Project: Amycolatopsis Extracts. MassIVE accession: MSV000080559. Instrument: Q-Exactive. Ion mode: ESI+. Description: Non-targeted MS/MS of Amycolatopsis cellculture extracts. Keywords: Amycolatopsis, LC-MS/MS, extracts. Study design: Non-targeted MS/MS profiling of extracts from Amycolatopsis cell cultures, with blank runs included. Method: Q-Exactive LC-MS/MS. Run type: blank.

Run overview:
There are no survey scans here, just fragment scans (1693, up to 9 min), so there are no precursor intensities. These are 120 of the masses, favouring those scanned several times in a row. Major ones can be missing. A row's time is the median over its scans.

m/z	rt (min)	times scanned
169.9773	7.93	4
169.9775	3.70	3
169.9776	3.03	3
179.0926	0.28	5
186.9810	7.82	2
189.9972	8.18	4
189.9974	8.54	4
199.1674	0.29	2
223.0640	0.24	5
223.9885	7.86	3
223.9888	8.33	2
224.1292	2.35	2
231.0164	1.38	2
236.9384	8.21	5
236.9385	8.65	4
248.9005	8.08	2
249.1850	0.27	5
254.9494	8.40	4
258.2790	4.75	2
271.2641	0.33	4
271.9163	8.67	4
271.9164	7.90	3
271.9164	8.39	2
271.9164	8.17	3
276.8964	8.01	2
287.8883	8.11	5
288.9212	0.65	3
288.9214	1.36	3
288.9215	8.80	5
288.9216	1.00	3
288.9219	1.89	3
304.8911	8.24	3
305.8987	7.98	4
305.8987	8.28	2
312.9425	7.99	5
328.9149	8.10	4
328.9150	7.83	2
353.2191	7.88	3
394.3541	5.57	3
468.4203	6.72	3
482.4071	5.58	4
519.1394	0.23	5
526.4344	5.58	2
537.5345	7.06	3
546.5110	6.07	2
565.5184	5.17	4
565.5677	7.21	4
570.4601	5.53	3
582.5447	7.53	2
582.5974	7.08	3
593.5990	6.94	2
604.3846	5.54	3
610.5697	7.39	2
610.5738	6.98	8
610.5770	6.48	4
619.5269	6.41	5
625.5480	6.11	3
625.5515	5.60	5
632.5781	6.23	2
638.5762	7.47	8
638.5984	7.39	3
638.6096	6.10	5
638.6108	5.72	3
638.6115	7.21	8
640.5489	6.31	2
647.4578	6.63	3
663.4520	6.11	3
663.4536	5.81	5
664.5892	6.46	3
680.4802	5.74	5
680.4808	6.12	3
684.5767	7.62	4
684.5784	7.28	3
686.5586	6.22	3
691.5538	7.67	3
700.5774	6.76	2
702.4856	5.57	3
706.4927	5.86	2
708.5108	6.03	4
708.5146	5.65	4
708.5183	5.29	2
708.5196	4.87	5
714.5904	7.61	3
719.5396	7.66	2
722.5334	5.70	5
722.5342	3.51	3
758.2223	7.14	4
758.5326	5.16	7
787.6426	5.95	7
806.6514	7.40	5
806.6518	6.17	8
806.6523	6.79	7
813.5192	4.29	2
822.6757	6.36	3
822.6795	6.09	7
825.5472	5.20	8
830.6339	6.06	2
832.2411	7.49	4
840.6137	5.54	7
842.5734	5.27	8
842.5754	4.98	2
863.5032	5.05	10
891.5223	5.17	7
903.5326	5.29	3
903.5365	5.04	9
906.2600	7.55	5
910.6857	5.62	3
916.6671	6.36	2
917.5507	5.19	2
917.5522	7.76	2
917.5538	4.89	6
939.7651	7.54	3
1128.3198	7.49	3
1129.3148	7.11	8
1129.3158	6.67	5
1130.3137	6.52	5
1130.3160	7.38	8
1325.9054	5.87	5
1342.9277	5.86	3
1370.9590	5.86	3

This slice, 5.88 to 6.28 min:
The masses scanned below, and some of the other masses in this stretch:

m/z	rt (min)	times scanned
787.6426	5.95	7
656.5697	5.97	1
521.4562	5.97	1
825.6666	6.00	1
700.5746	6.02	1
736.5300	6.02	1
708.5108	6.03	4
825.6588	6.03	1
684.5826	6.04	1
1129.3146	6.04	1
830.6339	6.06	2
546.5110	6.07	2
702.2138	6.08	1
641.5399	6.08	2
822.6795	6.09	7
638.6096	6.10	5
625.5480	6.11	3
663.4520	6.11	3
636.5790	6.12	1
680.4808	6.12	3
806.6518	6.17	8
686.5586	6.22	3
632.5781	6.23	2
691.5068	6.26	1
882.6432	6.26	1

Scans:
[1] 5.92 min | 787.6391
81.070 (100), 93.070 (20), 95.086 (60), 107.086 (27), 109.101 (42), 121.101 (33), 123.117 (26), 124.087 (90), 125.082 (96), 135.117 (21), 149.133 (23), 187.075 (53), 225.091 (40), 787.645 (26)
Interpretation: Likely formula C56H82O2 ([M+H]+, ion C56H83O2+).
Assigned peaks:
787.645: C56H83O2+ (precursor)
225.091: C15H13O2+
187.075: C12H11O2+
149.133: C11H17+
135.117: C10H15+
123.117: C9H15+
121.101: C9H13+
109.101: C8H13+
107.086: C8H11+
95.086: C7H11+
93.070: C7H9+
81.070: C6H9+
Candidates for C56H82O2 [M+H]+, with the chance of each:
beta-dihydromenaquinone-9, CC(C)=CCCC(C)=CCCC(C)=CCCC(C)=CCCC(C)=CCCC(C)=CCCC(C)=CCCC(C)CCCC(C)=CCC1=C(C)C(=O)c2ccccc2C1=O, p=0.16
other, p=0.84

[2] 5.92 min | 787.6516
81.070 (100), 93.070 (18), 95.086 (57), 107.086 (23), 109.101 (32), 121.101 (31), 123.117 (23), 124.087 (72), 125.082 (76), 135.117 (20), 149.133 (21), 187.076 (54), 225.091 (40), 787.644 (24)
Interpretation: Likely formula C56H82O2 ([M+H]+, ion C56H83O2+).
Assigned peaks:
787.644: C56H83O2+ (precursor)
225.091: C15H13O2+
187.076: C12H11O2+
149.133: C11H17+
135.117: C10H15+
123.117: C9H15+
121.101: C9H13+
109.101: C8H13+
107.086: C8H11+
95.086: C7H11+
93.070: C7H9+
81.070: C6H9+
Candidates for C56H82O2 [M+H]+, with the chance of each:
beta-dihydromenaquinone-9, CC(C)=CCCC(C)=CCCC(C)=CCCC(C)=CCCC(C)=CCCC(C)=CCCC(C)=CCCC(C)CCCC(C)=CCC1=C(C)C(=O)c2ccccc2C1=O, p=0.16
other, p=0.84

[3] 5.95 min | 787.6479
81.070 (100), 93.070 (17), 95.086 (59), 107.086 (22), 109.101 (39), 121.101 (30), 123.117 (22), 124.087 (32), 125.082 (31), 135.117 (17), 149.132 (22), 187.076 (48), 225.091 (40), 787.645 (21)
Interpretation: Likely formula C56H82O2 ([M+H]+, ion C56H83O2+). Class: Prenol lipids.
Assigned peaks:
787.645: C56H83O2+ (precursor)
225.091: C15H13O2+
187.076: C12H11O2+
149.132: C11H17+
135.117: C10H15+
123.117: C9H15+
121.101: C9H13+
109.101: C8H13+
107.086: C8H11+
95.086: C7H11+
93.070: C7H9+
81.070: C6H9+
Candidates for C56H82O2 [M+H]+, with the chance of each:
beta-dihydromenaquinone-9, CC(C)=CCCC(C)=CCCC(C)=CCCC(C)=CCCC(C)=CCCC(C)=CCCC(C)=CCCC(C)CCCC(C)=CCC1=C(C)C(=O)c2ccccc2C1=O, p=0.16
other, p=0.84

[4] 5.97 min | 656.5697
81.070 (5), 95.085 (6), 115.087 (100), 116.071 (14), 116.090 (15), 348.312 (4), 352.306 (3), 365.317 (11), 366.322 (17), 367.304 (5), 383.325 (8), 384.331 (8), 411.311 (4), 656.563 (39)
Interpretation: Likely formula C38H74N2O6 ([M+H]+, ion C38H75N2O6+). What was isolated is the M+1 isotope of that ion.

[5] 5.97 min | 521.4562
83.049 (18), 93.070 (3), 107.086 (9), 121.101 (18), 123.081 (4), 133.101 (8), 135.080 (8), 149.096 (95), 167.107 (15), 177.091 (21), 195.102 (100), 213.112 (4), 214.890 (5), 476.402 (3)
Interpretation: Best ion formula, uncertain: C33H61O4+.
Assigned peaks:
195.102: C11H15O3+
177.091: C11H13O2+
167.107: C10H15O2+
149.096: C10H13O+
135.080: C9H11O+
133.101: C10H13+
121.101: C9H13+
107.086: C8H11+
83.049: C5H7O+

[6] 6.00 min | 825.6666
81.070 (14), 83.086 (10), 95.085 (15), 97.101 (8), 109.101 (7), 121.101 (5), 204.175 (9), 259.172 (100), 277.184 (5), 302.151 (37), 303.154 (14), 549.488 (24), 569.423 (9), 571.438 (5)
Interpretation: Small ions: 97.101 C7H13+, 83.086 C6H11+. No confident formula. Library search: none.

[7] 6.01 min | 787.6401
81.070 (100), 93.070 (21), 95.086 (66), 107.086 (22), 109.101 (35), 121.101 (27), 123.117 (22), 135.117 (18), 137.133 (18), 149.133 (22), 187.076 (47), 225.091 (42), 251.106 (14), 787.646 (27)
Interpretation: Likely formula C56H82O2 ([M+H]+, ion C56H83O2+).
Assigned peaks:
787.646: C56H83O2+ (precursor)
251.106: C17H15O2+
225.091: C15H13O2+
187.076: C12H11O2+
149.133: C11H17+
137.133: C10H17+
135.117: C10H15+
123.117: C9H15+
121.101: C9H13+
109.101: C8H13+
107.086: C8H11+
95.086: C7H11+
93.070: C7H9+
81.070: C6H9+
Candidates for C56H82O2 [M+H]+, with the chance of each:
beta-dihydromenaquinone-9, CC(C)=CCCC(C)=CCCC(C)=CCCC(C)=CCCC(C)=CCCC(C)=CCCC(C)=CCCC(C)CCCC(C)=CCC1=C(C)C(=O)c2ccccc2C1=O, p=0.16
other, p=0.84

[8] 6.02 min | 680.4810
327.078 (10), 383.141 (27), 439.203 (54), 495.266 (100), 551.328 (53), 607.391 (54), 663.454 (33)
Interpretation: [M+NH4]+ of C42H63O4P, probably Tris(2,4-di-tert-butylphenyl)phosphate, CC(C)(C)c1ccc(OP(=O)(Oc2ccc(C(C)(C)C)cc2C(C)(C)C)Oc2ccc(C(C)(C)C)cc2C(C)(C)C)c(C(C)(C)C)c1. Class: Organic phosphoric acids and derivatives.
Assigned peaks:
663.454: C42H64O4P+ loss of NH3
607.391: C38H56O4P+ loss of C4H11N
551.328: C34H48O4P+
495.266: C30H40O4P+
439.203: C26H32O4P+
383.141: C22H24O4P+
Candidates for C42H63O4P [M+NH4]+, with the chance of each:
Tris(2,4-di-tert-butylphenyl)phosphate, CC(C)(C)c1ccc(OP(=O)(Oc2ccc(C(C)(C)C)cc2C(C)(C)C)Oc2ccc(C(C)(C)C)cc2C(C)(C)C)c(C(C)(C)C)c1, p=0.84
other, p=0.16

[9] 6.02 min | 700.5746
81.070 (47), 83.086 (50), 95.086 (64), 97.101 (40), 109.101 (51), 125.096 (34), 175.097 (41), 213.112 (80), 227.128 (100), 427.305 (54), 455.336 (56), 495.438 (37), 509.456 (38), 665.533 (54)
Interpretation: Best ion formula, uncertain: C40H78NO8+.
Assigned peaks:
665.533: C40H73O7+ loss of H2O + NH3
509.456: C32H61O4+
495.438: C31H59O4+
455.336: C26H47O6+
427.305: C24H43O6+
227.128: C12H19O4+
213.112: C11H17O4+
175.097: C8H15O4+
125.096: C8H13O+
109.101: C8H13+
97.101: C7H13+
95.086: C7H11+
83.086: C6H11+
81.070: C6H9+

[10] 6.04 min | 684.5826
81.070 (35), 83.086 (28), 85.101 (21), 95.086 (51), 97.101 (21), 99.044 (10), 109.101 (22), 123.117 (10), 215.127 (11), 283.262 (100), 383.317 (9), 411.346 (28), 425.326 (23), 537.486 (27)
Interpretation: Best ion formula, uncertain: C40H78NO7+.
Assigned peaks:
537.486: C34H65O4+
425.326: C25H45O5+
411.346: C25H47O4+
383.317: C23H43O4+
283.262: C18H35O2+
215.127: C11H19O4+
123.117: C9H15+
109.101: C8H13+
99.044: C5H7O2+
97.101: C7H13+
95.086: C7H11+
85.101: C6H13+
83.086: C6H11+
81.070: C6H9+

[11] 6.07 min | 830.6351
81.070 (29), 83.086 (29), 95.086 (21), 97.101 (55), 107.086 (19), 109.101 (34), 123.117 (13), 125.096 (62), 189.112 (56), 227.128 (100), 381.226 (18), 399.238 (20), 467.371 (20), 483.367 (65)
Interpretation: Likely formula C46H84O11 ([M+NH4]+, ion C46H88NO11+).
Assigned peaks:
483.367: C28H51O6+
467.371: C28H51O5+
399.238: C21H35O7+
227.128: C12H19O4+
189.112: C9H17O4+
125.096: C8H13O+
123.117: C9H15+
109.101: C8H13+
107.086: C8H11+
97.101: C7H13+
95.086: C7H11+
83.086: C6H11+
81.070: C6H9+

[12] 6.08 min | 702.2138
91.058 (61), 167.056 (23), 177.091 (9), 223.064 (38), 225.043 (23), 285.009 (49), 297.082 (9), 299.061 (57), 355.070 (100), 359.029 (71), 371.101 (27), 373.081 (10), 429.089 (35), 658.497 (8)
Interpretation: Likely siloxane background ion.

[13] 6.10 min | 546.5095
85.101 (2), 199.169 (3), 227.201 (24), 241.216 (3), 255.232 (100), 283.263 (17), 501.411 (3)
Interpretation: Likely formula C32H64O5 ([M+NH4]+, ion C32H68NO5+).
Assigned peaks:
283.263: C18H35O2+
255.232: C16H31O2+
227.201: C14H27O2+
Candidates for C32H64O5 [M+NH4]+, with the chance of each:
2-[2-(2-tetradecoxyethoxy)ethoxy]ethyl dodecanoate, CCCCCCCCCCCCCCOCCOCCOCCOC(=O)CCCCCCCCCCC, p=0.11
CCCCCCCCCCCCCC(=O)OCCOCCOCCOCCCCCCCCCCCC (in silico), p=0.08
CCCCCCCCCCCCCCCCCCCCCCCCCC(=O)OCCOCCOCCO (in silico), p=0.04
other, p=0.77

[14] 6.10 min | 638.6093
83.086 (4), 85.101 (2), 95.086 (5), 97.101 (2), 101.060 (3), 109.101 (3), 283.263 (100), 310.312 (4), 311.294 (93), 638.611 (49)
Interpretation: Ion formula C40H80NO4+; adduct and structure open.
Assigned peaks:
638.611: C40H80NO4+ (precursor)
311.294: C20H39O2+
310.312: C20H40NO+
283.263: C18H35O2+
95.086: C7H11+
83.086: C6H11+

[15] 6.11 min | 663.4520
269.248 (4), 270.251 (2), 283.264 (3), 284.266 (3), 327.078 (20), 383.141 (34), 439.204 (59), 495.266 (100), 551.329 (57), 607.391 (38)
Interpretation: Appears at about the same time as scan 8, and the two masses fit one molecule, C42H63O4P, as [M+NH4]+ there and [M+H]+ here. [M+H]+ of Tris(2,4-di-tert-butylphenyl)phosphate (C42H63O4P); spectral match. CC(C)(C)c1ccc(OP(=O)(Oc2ccc(C(C)(C)C)cc2C(C)(C)C)Oc2ccc(C(C)(C)C)cc2C(C)(C)C)c(C(C)(C)C)c1.
Assigned peaks:
607.391: C38H56O4P+ loss of C4H8
551.329: C34H48O4P+
495.266: C30H40O4P+
439.204: C26H32O4P+
383.141: C22H24O4P+

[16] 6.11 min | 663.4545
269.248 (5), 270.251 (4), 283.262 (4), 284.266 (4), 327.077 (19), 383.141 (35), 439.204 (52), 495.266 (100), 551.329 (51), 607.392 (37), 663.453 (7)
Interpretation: Comes out with scan 8, and the two masses fit one molecule, C42H63O4P, as [M+NH4]+ there and [M+H]+ here. C42H63O4P, seen as [M+H]+. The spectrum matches Tris(2,4-di-tert-butylphenyl)phosphate, CC(C)(C)c1ccc(OP(=O)(Oc2ccc(C(C)(C)C)cc2C(C)(C)C)Oc2ccc(C(C)(C)C)cc2C(C)(C)C)c(C(C)(C)C)c1 (MSI level 2).
Assigned peaks:
663.453: C42H64O4P+ (precursor)
607.392: C38H56O4P+ loss of C4H8
551.329: C34H48O4P+
495.266: C30H40O4P+
439.204: C26H32O4P+
383.141: C22H24O4P+

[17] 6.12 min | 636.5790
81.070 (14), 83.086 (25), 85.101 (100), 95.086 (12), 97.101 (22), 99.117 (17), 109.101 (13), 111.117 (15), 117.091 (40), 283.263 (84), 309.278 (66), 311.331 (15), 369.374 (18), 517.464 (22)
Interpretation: Small ions: 111.117 C8H15+, 99.117 C7H15+, 97.101 C7H13+, 85.101 C6H13+, 83.086 C6H11+. No confident formula. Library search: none.

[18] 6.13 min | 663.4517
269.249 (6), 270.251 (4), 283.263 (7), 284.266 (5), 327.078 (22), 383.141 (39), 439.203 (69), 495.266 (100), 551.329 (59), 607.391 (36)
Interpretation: Comes out with scan 8, and together they fit one molecule, C42H63O4P, as [M+NH4]+ there and [M+H]+ here. Level 2: Tris(2,4-di-tert-butylphenyl)phosphate | C42H63O4P | [M+H]+ | CC(C)(C)c1ccc(OP(=O)(Oc2ccc(C(C)(C)C)cc2C(C)(C)C)Oc2ccc(C(C)(C)C)cc2C(C)(C)C)c(C(C)(C)C)c1 A positional isomer or stereoisomer could give the same spectrum.
Assigned peaks:
607.391: C38H56O4P+ loss of C4H8
551.329: C34H48O4P+
495.266: C30H40O4P+
439.203: C26H32O4P+
383.141: C22H24O4P+

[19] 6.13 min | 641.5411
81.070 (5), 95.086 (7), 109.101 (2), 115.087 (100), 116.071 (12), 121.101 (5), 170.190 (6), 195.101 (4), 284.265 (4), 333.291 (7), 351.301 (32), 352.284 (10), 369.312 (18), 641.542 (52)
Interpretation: Likely formula C37H72N2O6 ([M+H]+, ion C37H73N2O6+). Class: Carboxylic acids and derivatives.
Assigned peaks:
641.542: C37H73N2O6+ (precursor)
369.312: C21H41N2O3+
352.284: C21H38NO3+
351.301: C21H39N2O2+
333.291: C21H37N2O+
195.101: C11H15O3+
170.190: C11H24N+
121.101: C9H13+
116.071: C5H10NO2+
115.087: C5H11N2O+
95.086: C7H11+
81.070: C6H9+
Candidates for C37H72N2O6 [M+H]+, with the chance of each:
CCCCCCCCCCCCCC(O)CC(=O)OC(CCCCCCCCCCCCC)CC(=O)NC(CCCN)C(=O)O (in silico), p=0.12
CC(C)CCCCCCCCCCC(O)CC(=O)OC(CCCCCCCCCCC(C)C)CC(=O)NC(CCCN)C(=O)O (in silico), p=0.05
other, p=0.83

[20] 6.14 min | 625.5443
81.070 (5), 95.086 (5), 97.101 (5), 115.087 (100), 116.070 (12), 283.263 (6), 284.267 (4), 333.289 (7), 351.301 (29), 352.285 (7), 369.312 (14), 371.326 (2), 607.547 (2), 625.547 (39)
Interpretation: Tentatively CCCCCCCCCCCCCCCC(=O)OC(CCCCCCCCCCCCC)CC(=O)NC(CCCN)C(=O)O or a related isomer (C37H72N2O5, [M+H]+). Class: Carboxylic acids and derivatives.
Assigned peaks:
625.547: C37H73N2O5+ (precursor)
369.312: C21H41N2O3+
352.285: C21H38NO3+
351.301: C21H39N2O2+
333.289: C21H37N2O+
283.263: C18H35O2+
116.070: C5H10NO2+
115.087: C5H11N2O+
97.101: C7H13+
95.086: C7H11+
81.070: C6H9+
Candidates for C37H72N2O5 [M+H]+, with the chance of each:
CCCCCCCCCCCCCCCC(=O)OC(CCCCCCCCCCCCC)CC(=O)NC(CCCN)C(=O)O, p=0.42
CCCCCCCCCCCCCCCC(=O)OC(CCCCCCCC)CCCCCCC(=O)NC(CCCN)C(=O)O, p=0.04
other, p=0.54

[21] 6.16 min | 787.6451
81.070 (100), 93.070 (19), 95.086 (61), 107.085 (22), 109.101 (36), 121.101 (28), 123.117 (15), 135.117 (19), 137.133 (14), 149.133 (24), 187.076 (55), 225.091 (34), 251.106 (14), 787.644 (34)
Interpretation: Likely formula C56H82O2 ([M+H]+, ion C56H83O2+). Class: Prenol lipids.
Assigned peaks:
787.644: C56H83O2+ (precursor)
251.106: C17H15O2+
225.091: C15H13O2+
187.076: C12H11O2+
149.133: C11H17+
137.133: C10H17+
135.117: C10H15+
123.117: C9H15+
121.101: C9H13+
109.101: C8H13+
107.085: C8H11+
95.086: C7H11+
93.070: C7H9+
81.070: C6H9+
Candidates for C56H82O2 [M+H]+, with the chance of each:
beta-dihydromenaquinone-9, CC(C)=CCCC(C)=CCCC(C)=CCCC(C)=CCCC(C)=CCCC(C)=CCCC(C)=CCCC(C)CCCC(C)=CCC1=C(C)C(=O)c2ccccc2C1=O, p=0.16
other, p=0.84

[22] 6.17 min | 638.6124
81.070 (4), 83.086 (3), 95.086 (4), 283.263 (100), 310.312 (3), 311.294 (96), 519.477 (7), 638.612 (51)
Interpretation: Ion formula C40H80NO4+; adduct and structure open.
Assigned peaks:
638.612: C40H80NO4+ (precursor)
311.294: C20H39O2+
283.263: C18H35O2+

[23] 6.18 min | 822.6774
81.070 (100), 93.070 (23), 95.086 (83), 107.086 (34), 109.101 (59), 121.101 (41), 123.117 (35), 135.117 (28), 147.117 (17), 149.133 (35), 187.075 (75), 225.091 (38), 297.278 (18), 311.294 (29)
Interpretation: Likely formula C56H84O3 ([M+NH4]+, ion C56H88NO3+).
Assigned peaks:
311.294: C20H39O2+
297.278: C19H37O2+
225.091: C15H13O2+
187.075: C12H11O2+
149.133: C11H17+
147.117: C11H15+
135.117: C10H15+
123.117: C9H15+
121.101: C9H13+
109.101: C8H13+
107.086: C8H11+
95.086: C7H11+
93.070: C7H9+
81.070: C6H9+

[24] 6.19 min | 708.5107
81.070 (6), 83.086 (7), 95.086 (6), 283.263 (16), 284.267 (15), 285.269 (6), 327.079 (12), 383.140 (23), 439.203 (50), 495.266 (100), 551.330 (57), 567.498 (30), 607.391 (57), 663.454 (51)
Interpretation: Losses from the precursor: C2H7N to 663.454. Small ions: 83.086 C6H11+. No confident formula. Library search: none.

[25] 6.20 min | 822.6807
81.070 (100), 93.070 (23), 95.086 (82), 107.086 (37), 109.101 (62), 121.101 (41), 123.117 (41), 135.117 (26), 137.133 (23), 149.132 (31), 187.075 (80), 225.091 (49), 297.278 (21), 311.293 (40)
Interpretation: Likely formula C56H84O3 ([M+NH4]+, ion C56H88NO3+). Class: Prenol lipids.
Assigned peaks:
311.293: C20H39O2+
297.278: C19H37O2+
225.091: C15H13O2+
187.075: C12H11O2+
149.132: C11H17+
137.133: C10H17+
135.117: C10H15+
123.117: C9H15+
121.101: C9H13+
109.101: C8H13+
107.086: C8H11+
95.086: C7H11+
93.070: C7H9+
81.070: C6H9+

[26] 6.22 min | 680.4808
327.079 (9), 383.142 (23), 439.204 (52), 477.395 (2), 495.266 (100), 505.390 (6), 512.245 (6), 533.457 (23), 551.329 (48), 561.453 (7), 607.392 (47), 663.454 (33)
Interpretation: [M+NH4]+ of C42H63O4P, probably Tris(2,4-di-tert-butylphenyl)phosphate, CC(C)(C)c1ccc(OP(=O)(Oc2ccc(C(C)(C)C)cc2C(C)(C)C)Oc2ccc(C(C)(C)C)cc2C(C)(C)C)c(C(C)(C)C)c1. Class: Organic phosphoric acids and derivatives.
Assigned peaks:
663.454: C42H64O4P+ loss of NH3
607.392: C38H56O4P+ loss of C4H11N
551.329: C34H48O4P+
495.266: C30H40O4P+
439.204: C26H32O4P+
383.142: C22H24O4P+
Candidates for C42H63O4P [M+NH4]+, with the chance of each:
Tris(2,4-di-tert-butylphenyl)phosphate, CC(C)(C)c1ccc(OP(=O)(Oc2ccc(C(C)(C)C)cc2C(C)(C)C)Oc2ccc(C(C)(C)C)cc2C(C)(C)C)c(C(C)(C)C)c1, p=0.82
other, p=0.18

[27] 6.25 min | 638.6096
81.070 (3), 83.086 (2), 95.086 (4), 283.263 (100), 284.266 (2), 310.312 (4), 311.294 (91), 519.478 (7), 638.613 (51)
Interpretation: Ion formula C40H80NO4+; adduct and structure open.
Assigned peaks:
638.613: C40H80NO4+ (precursor)
311.294: C20H39O2+
283.263: C18H35O2+
95.086: C7H11+

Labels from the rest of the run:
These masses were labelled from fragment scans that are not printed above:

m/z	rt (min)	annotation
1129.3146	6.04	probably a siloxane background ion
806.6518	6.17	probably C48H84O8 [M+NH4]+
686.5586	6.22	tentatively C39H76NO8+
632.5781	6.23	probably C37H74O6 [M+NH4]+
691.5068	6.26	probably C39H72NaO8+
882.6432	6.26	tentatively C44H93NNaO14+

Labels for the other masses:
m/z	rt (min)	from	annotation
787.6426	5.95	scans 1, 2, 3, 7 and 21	probably C56H82O2 [M+H]+
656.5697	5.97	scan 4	perhaps an isotope peak of C38H75N2O6+
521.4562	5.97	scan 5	tentatively C33H61O4+
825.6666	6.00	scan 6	unknown
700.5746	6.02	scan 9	tentatively C40H78NO8+
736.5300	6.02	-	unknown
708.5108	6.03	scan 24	unknown
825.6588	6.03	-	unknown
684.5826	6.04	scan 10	tentatively C40H78NO7+
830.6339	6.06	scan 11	probably C46H84O11 [M+NH4]+
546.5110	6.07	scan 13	probably C32H64O5 [M+NH4]+
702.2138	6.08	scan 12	probably a siloxane background ion
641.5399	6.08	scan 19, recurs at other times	probably C37H72N2O6 [M+H]+ (perhaps background, or a peak's tail)
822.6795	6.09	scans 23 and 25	probably C56H84O3 [M+NH4]+
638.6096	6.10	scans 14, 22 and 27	C40H80NO4+
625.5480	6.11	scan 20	tentatively CCCCCCCCCCCCCCCC(=O)OC(CCCCCCCCCCCCC)CC(=O)NC(CCCN)C(=O)O or an isomer, C37H72N2O5 [M+H]+
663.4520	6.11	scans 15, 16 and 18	putatively Tris(2,4-di-tert-butylphenyl)phosphate, C42H63O4P [M+H]+, usually a lab contaminant
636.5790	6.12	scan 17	unknown
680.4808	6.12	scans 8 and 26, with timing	probably [M+NH4]+ of the molecule that gives 663.4520 (putatively Tris(2,4-di-tert-butylphenyl)phosphate), usually a lab contaminant

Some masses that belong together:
- At 6.11 min, 2 masses probably come from one molecule, putatively Tris(2,4-di-tert-butylphenyl)phosphate (C42H63O4P), usually a lab contaminant: 663.4520 [M+H]+ and 680.4808 [M+NH4]+.